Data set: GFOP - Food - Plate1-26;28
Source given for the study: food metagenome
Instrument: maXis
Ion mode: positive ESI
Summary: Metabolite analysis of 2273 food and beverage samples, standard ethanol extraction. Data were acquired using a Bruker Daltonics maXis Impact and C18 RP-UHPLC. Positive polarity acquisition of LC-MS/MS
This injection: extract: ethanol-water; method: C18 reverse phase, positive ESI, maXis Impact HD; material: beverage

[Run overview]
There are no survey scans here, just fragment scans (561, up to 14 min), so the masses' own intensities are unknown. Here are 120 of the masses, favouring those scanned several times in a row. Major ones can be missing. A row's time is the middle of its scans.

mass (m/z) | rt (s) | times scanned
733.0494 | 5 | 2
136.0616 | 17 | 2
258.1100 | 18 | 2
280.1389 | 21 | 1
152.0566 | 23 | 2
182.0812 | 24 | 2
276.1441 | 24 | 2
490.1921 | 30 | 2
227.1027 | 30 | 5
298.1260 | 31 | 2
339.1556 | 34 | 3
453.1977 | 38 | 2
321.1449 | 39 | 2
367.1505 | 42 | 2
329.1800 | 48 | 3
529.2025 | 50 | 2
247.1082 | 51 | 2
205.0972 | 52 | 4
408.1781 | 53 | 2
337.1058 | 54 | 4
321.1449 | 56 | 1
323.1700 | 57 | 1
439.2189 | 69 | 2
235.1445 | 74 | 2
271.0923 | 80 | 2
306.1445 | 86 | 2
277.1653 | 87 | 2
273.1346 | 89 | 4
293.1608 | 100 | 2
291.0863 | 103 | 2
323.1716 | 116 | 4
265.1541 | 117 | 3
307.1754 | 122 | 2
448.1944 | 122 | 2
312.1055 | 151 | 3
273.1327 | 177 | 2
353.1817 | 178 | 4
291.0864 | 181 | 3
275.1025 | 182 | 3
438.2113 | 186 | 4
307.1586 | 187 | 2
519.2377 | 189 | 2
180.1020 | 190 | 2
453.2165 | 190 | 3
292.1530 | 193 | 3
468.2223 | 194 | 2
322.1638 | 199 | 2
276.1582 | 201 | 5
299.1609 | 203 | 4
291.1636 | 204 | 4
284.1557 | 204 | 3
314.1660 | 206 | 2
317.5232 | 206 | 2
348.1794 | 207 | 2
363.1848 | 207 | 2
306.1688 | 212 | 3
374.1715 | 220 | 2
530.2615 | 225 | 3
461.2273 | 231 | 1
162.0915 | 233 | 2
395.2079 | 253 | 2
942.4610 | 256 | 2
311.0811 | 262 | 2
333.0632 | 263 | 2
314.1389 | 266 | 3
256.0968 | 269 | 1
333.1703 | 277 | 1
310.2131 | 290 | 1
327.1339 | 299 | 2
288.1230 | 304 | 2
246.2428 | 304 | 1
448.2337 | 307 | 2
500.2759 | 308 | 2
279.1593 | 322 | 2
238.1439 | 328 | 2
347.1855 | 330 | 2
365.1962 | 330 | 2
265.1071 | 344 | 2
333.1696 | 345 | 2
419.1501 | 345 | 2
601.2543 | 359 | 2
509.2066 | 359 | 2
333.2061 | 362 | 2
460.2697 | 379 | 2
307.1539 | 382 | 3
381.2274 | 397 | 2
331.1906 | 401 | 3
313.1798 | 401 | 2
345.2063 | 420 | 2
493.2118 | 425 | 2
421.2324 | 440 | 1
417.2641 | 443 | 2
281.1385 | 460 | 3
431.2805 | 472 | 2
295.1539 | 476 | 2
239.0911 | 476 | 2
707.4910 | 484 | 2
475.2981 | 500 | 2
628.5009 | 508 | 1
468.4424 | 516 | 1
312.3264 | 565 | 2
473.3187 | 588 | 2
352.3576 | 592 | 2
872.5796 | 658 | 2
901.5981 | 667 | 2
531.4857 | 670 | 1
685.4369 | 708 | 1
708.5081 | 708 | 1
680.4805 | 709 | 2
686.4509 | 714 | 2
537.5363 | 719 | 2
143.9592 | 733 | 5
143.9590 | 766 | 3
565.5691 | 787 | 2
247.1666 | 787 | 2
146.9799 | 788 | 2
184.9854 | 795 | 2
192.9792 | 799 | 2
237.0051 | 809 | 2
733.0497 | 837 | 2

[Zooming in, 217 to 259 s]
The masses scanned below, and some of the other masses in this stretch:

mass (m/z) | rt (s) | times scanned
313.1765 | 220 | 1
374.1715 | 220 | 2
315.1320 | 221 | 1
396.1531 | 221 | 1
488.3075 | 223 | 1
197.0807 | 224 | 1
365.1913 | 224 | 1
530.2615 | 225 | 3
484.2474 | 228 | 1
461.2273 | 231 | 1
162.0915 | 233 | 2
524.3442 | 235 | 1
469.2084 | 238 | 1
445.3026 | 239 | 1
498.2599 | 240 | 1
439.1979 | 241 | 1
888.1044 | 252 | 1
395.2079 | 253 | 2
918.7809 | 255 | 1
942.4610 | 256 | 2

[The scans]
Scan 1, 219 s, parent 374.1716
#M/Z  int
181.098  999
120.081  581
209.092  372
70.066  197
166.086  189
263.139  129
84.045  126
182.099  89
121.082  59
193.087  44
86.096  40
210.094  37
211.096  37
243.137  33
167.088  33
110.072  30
C19H24N3O5+; most likely C19H23N3O5 as [M+H]+. No structure assigned. Confidence 0.73.
Peak assignments: m/z 263.139 C14H19N2O3+; m/z 209.092 C10H13N2O3+; m/z 193.087 C11H13O3+; m/z 181.098 C9H13N2O2+; m/z 166.086 C9H12NO2+; m/z 120.081 C8H10N+; m/z 86.096 C5H12N+; m/z 84.045 C4H6NO+; m/z 70.066 C4H8N+
Structure candidates for C19H23N3O5 [M+H]+, most likely first: O=C1CCC(C(=O)N2CCCC2C(=O)NC(Cc2ccccc2)C(=O)O)N1 (in silico) (0.12); O=C1CCC(C(=O)NC(Cc2ccccc2)C(=O)N2CCCC2C(=O)O)N1 (0.05); none of these (0.83)

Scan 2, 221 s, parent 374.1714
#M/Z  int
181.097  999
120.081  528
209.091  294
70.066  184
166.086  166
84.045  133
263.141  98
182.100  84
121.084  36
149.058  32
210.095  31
C19H24N3O5+; most likely C19H23N3O5 as [M+H]+. No structure assigned. Confidence 0.74.
Peak assignments: m/z 209.091 C10H13N2O3+; m/z 181.097 C9H13N2O2+; m/z 166.086 C9H12NO2+; m/z 120.081 C8H10N+; m/z 84.045 C4H6NO+; m/z 70.066 C4H8N+
Structure candidates for C19H23N3O5 [M+H]+, most likely first: O=C1CCC(C(=O)N2CCCC2C(=O)NC(Cc2ccccc2)C(=O)O)N1 (in silico) (0.12); O=C1CCC(C(=O)NC(Cc2ccccc2)C(=O)N2CCCC2C(=O)O)N1 (0.05); none of these (0.83)

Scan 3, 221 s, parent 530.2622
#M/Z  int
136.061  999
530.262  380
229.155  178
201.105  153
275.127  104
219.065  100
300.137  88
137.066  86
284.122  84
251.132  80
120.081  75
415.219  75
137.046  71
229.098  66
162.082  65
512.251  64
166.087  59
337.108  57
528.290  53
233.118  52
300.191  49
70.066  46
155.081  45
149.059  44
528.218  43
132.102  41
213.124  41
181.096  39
Fragments with one fitting formula: 137.046 C5H5N4O+, 136.061 C5H6N5+, 120.081 C8H10N+.

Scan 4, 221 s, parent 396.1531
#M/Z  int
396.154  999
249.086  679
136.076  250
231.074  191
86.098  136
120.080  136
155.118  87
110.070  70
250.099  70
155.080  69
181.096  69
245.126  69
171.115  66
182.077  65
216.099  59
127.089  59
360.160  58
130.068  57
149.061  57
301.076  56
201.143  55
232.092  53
Comes out with scan 1, and the two masses fit one molecule, C19H23N3O5, as [M+H]+ there and [M+Na]+ here. That would make the ion C19H23N3NaO5+.
Peak assignments: m/z 396.154 C19H23N3NaO5+ precursor; m/z 250.099 C17H14O2+•; m/z 249.086 C12H13N2O4+; m/z 245.126 C12H18N2NaO2+; m/z 232.092 C8H14N3O5+; m/z 231.074 C10H12N2NaO3+; m/z 216.099 C11H15NNaO2+; m/z 182.077 C4H12N3O5+; m/z 155.118 C8H15N2O+; m/z 155.080 C5H12N2NaO2+; m/z 136.076 C8H10NO+; m/z 120.080 C8H10N+

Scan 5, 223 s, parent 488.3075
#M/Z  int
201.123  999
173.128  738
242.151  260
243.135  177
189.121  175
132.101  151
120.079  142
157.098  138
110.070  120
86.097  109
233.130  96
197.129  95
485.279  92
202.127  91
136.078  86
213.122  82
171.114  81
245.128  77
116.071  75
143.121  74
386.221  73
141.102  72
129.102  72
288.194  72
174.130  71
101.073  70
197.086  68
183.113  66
Tentative composition C22H42N5O7+. This spectrum alone may not be enough to confirm it. Confidence 0.66.
Peak assignments: m/z 245.128 C14H17N2O2+; m/z 213.122 C10H17N2O3+; m/z 201.123 C9H17N2O3+; m/z 183.113 C9H15N2O2+; m/z 173.128 C8H17N2O2+; m/z 157.098 C7H13N2O2+; m/z 141.102 C7H13N2O+; m/z 132.101 C6H14NO2+; m/z 129.102 C6H13N2O+; m/z 116.071 C5H10NO2+; m/z 110.070 C5H8N3+; m/z 86.097 C5H12N+

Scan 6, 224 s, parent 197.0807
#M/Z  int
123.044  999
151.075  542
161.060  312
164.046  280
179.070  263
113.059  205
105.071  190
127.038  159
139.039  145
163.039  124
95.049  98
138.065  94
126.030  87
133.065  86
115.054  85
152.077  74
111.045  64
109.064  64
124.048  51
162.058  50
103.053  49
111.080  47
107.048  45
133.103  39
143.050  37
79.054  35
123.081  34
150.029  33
C10H13O4+; most likely C10H12O4 as [M+H]+. No structure assigned. Confidence 1.00.
Peak assignments: m/z 179.070 C10H11O3+; m/z 164.046 C9H8O3+•; m/z 163.039 C9H7O3+; m/z 161.060 C10H9O2+; m/z 151.075 C9H11O2+; m/z 139.039 C7H7O3+; m/z 133.065 C9H9O+; m/z 127.038 C6H7O3+; m/z 123.044 C7H7O2+; m/z 115.054 C9H7+; m/z 113.059 C6H9O2+; m/z 111.080 C7H11O+; m/z 109.064 C7H9O+; m/z 107.048 C7H7O+; m/z 105.071 C8H9+; m/z 103.053 C8H7+; m/z 95.049 C6H7O+
Structure candidates for C10H12O4 [M+H]+, most likely first: Phlorisobutyrophenone, CC(C)C(=O)c1c(O)cc(O)cc1O (0.34); 1-(2,4,6-trihydroxyphenyl)butan-1-one, CCCC(=O)c1c(O)cc(O)cc1O (0.12); 1-(2,4,6-trihydroxyphenyl)butan-2-one, CCC(=O)Cc1c(O)cc(O)cc1O (0.07); 2',4',5'-Trihydroxybutyrophenone, CCCC(=O)c1cc(O)c(O)cc1O (0.06); 1-(2,4-dihydroxy-6-methoxyphenyl)propan-1-one, CCC(=O)c1c(O)cc(O)cc1OC (0.05); none of these (0.36)

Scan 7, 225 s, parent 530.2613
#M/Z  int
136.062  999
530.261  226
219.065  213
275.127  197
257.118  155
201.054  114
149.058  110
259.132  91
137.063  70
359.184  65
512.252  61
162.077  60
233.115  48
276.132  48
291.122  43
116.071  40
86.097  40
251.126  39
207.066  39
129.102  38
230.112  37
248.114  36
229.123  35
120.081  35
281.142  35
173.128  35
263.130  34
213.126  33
Tentative composition C26H36N5O7+. Confidence 0.51.
Peak assignments: m/z 530.261 C26H36N5O7+ precursor; m/z 359.184 C21H27O5+; m/z 291.122 C16H19O5+; m/z 275.127 C16H19O4+; m/z 257.118 C16H17O3+; m/z 219.065 C12H11O4+; m/z 149.058 C7H7N3O+•; m/z 136.062 C5H6N5+; m/z 116.071 C5H10NO2+

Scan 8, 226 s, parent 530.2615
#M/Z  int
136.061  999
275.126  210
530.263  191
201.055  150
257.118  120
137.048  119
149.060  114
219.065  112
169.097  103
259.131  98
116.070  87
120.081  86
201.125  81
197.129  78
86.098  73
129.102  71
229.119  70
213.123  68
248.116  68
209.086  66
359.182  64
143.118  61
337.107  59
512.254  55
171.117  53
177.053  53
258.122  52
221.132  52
Fragments with one fitting formula: 171.117 C13H15+, 169.097 C8H13N2O2+, 143.118 C7H15N2O+, 136.061 C5H6N5+, 120.081 C8H10N+.

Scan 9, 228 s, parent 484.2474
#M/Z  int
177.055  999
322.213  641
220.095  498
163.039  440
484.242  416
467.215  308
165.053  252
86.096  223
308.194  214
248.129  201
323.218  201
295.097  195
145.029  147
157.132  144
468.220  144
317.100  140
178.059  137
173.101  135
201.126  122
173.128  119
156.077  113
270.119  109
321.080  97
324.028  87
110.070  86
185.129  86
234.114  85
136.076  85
Fragments with one fitting formula: 173.128 C8H17N2O2+, 136.076 C8H10NO+, 86.096 C5H12N+.

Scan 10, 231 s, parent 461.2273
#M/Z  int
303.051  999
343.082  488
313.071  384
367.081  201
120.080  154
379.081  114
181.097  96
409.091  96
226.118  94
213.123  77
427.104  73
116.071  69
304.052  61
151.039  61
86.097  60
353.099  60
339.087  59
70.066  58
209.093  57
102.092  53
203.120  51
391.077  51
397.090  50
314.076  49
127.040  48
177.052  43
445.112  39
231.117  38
Fragments with one fitting formula: 116.071 C5H10NO2+, 86.097 C5H12N+.

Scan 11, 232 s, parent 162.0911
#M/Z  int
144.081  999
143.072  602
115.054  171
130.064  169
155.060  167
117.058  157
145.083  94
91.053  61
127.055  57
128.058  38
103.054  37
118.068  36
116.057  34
Likely Indole-3-ethanol, OCCc1c[nH]c2ccccc12 (C10H11NO, [M+H]+). Confidence 0.75. Class: Indoles and derivatives.
Peak assignments: m/z 144.081 C10H10N+; m/z 143.072 C10H9N+•; m/z 130.064 C9H8N+ indolylmethyl (quinolinium); m/z 127.055 C10H7+; m/z 117.058 C8H7N+•; m/z 115.054 C9H7+
Structure candidates for C10H11NO [M+H]+, most likely first: Indole-3-ethanol, OCCc1c[nH]c2ccccc12 (0.75); none of these (0.25)

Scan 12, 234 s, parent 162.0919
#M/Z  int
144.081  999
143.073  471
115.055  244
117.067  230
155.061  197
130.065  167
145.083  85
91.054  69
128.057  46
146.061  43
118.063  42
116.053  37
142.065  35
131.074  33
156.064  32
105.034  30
Likely Indole-3-ethanol, OCCc1c[nH]c2ccccc12 (C10H11NO, [M+H]+). Confidence 0.76. Class: Indoles and derivatives.
Peak assignments: m/z 146.061 C9H8NO+; m/z 144.081 C10H10N+; m/z 143.073 C10H9N+•; m/z 130.065 C9H8N+ indolylmethyl (quinolinium); m/z 115.055 C9H7+; m/z 91.054 C7H7+
Structure candidates for C10H11NO [M+H]+, most likely first: Indole-3-ethanol, OCCc1c[nH]c2ccccc12 (0.76); none of these (0.24)

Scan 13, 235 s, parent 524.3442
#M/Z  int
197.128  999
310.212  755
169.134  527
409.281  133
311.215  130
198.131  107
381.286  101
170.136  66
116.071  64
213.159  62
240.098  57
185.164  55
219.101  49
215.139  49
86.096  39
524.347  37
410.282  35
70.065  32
C26H46N5O6+; most likely C26H45N5O6 as [M+H]+. No structure assigned. Confidence 0.95.
Peak assignments: m/z 524.347 C26H46N5O6+ precursor; m/z 409.281 C21H37N4O4+; m/z 381.286 C20H37N4O3+; m/z 310.212 C16H28N3O3+; m/z 240.098 C10H14N3O4+; m/z 219.101 C13H15O3+; m/z 215.139 C10H19N2O3+; m/z 213.159 C11H21N2O2+; m/z 197.128 C10H17N2O2+; m/z 169.134 C9H17N2O+; m/z 116.071 C5H10NO2+
Structure candidates for C26H45N5O6 [M+H]+, most likely first: CC(C)CC(NC(=O)C(N)C(C)C)C(=O)N1CCCC1C(=O)NC(C(=O)N1CCCC1C(=O)O)C(C)C (0.45); CCC(C)C(NC(=O)C(N)C(C)C)C(=O)N1CCCC1C(=O)NC(C(=O)N1CCCC1C(=O)O)C(C)C (in silico) (0.05); none of these (0.50)

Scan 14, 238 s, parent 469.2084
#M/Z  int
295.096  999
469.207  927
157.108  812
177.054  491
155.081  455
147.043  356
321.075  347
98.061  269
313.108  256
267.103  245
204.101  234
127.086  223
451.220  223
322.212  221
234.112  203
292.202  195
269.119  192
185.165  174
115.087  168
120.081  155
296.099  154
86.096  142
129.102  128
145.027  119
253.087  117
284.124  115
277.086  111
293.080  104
Probably not a sample metabolite as such: calcium adduct ion, CaC18H36N3O7Na+. Confidence 0.50.

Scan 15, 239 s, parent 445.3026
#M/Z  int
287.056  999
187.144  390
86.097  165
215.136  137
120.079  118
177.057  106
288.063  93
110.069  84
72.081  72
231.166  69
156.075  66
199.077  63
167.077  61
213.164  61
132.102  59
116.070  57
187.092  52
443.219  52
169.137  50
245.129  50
Fragments with one fitting formula: 132.102 C6H14NO2+, 116.070 C5H10NO2+, 72.081 C4H10N+.

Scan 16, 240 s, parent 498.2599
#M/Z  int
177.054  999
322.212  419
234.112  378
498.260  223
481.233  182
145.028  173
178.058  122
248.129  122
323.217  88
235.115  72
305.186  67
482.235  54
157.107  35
Ion formula C27H36N3O6+; adduct and structure open. Confidence 1.00. Class: Cinnamic acids and derivatives.
Peak assignments: m/z 498.260 C27H36N3O6+ precursor; m/z 481.233 C27H33N2O6+; m/z 322.212 C17H28N3O3+; m/z 305.186 C17H25N2O3+; m/z 234.112 C13H16NO3+; m/z 177.054 C10H9O3+; m/z 145.028 C9H5O2+

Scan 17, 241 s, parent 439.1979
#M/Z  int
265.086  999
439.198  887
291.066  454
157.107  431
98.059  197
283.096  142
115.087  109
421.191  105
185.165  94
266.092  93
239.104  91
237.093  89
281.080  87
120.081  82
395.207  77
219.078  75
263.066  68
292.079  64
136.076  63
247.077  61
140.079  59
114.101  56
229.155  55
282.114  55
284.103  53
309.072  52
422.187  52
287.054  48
Tentatively NC(N)=NCCCCNC(=O)C1c2cc(C=CC(=O)O)ccc2OC1c1ccc(O)cc1 or a related isomer (C23H26N4O5, [M+H]+). Confidence 0.51.
Peak assignments: m/z 439.198 C23H27N4O5+ precursor; m/z 395.207 C22H27N4O3+; m/z 291.066 C18H11O4+; m/z 283.096 C17H15O4+; m/z 281.080 C17H13O4+; m/z 266.092 C15H12N3O2+; m/z 265.086 C17H13O3+; m/z 263.066 C12H11N2O5+; m/z 229.155 C11H21N2O3+; m/z 157.107 C6H13N4O+; m/z 136.076 C8H10NO+; m/z 120.081 C8H10N+; m/z 115.087 C5H11N2O+; m/z 98.059 C5H8NO+
Structure candidates for C23H26N4O5 [M+H]+, most likely first: NC(N)=NCCCCNC(=O)C1c2cc(C=CC(=O)O)ccc2OC1c1ccc(O)cc1 (0.38); NC(N)=NCCCCNC(=O)C=Cc1ccc2c(c1)C(C(=O)O)C(c1ccc(O)cc1)O2 (0.07); N=C(N)NCCCCNC(=O)C1C(=Cc2ccc(O)cc2)C(=O)OC1c1ccc(O)cc1 (in silico) (0.03); none of these (0.52)

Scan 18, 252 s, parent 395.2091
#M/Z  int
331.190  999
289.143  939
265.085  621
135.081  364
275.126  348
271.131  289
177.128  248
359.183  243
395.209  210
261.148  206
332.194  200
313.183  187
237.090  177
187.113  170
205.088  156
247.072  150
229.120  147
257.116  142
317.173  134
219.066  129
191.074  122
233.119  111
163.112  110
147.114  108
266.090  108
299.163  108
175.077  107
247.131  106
Fragments with one fitting formula: 163.112 C11H15O+.

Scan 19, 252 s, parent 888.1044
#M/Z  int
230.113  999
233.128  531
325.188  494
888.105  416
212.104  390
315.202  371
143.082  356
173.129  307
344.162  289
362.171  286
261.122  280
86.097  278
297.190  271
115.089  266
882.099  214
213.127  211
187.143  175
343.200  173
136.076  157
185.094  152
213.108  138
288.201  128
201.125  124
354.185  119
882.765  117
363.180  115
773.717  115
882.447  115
Fragments with one fitting formula: 143.082 C6H11N2O2+, 86.097 C5H12N+.

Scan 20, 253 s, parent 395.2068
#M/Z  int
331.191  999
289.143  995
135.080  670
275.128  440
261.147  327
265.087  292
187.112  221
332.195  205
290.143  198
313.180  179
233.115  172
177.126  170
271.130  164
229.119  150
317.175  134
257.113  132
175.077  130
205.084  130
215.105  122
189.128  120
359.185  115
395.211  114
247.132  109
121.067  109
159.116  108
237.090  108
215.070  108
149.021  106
C21H31O7+; most likely C21H30O7 as [M+H]+. No structure assigned. Confidence 0.95. Class: Prenol lipids.
Peak assignments: m/z 359.185 C21H27O5+; m/z 331.191 C20H27O4+; m/z 317.175 C19H25O4+; m/z 313.180 C20H25O3+; m/z 289.143 C17H21O4+; m/z 275.128 C16H19O4+; m/z 247.132 C15H19O3+; m/z 215.070 C13H11O3+; m/z 189.128 C13H17O+; m/z 187.112 C13H15O+; m/z 177.126 C12H17O+; m/z 159.116 C12H15+; m/z 135.080 C9H11O+

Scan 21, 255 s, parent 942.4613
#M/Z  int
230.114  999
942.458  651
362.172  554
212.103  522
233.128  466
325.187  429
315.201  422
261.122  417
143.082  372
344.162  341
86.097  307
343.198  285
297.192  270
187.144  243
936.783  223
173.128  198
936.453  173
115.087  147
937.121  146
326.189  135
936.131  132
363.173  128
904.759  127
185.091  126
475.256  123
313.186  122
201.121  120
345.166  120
Fragments with one fitting formula: 173.128 C8H17N2O2+, 143.082 C6H11N2O2+, 115.087 C5H11N2O+, 86.097 C5H12N+.

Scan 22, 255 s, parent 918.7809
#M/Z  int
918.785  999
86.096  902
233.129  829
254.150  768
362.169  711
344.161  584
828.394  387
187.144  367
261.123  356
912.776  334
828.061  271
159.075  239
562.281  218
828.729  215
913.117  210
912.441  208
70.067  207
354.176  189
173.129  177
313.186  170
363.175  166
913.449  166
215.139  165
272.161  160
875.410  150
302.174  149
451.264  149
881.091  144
Fragments with one fitting formula: 86.096 C5H12N+.

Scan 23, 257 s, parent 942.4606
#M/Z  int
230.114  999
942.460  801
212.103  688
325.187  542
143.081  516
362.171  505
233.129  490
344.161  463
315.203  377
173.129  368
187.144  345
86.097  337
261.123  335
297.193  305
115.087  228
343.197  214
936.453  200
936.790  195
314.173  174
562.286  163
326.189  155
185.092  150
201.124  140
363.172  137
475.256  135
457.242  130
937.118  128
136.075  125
Fragments with one fitting formula: 143.081 C6H11N2O2+, 136.075 C8H10NO+, 86.097 C5H12N+.

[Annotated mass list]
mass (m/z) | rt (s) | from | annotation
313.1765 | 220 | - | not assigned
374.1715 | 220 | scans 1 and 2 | probably C19H23N3O5 [M+H]+
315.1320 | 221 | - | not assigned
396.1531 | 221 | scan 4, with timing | probably [M+Na]+ of the molecule that gives 374.1715 (C19H23N3O5)
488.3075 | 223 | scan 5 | tentatively C22H42N5O7+
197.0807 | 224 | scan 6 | probably C10H12O4 [M+H]+
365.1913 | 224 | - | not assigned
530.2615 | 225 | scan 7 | tentatively C26H36N5O7+
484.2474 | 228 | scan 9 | not assigned
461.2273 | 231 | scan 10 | not assigned
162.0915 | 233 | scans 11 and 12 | likely Indole-3-ethanol, C10H11NO [M+H]+
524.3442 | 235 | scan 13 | probably C26H45N5O6 [M+H]+
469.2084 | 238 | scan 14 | probably a calcium adduct ion
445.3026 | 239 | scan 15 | not assigned
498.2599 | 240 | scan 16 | C27H36N3O6+
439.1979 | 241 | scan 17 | tentatively NC(N)=NCCCCNC(=O)C1c2cc(C=CC(=O)O)ccc2OC1c1ccc(O)cc1 or an isomer, C23H26N4O5 [M+H]+
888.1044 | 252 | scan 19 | not assigned
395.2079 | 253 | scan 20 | probably C21H30O7 [M+H]+
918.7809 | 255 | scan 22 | not assigned
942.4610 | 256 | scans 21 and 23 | not assigned

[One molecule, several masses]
- At 220 s, 2 masses probably come from one molecule, C19H23N3O5: 374.1715 [M+H]+ and 396.1531 [M+Na]+.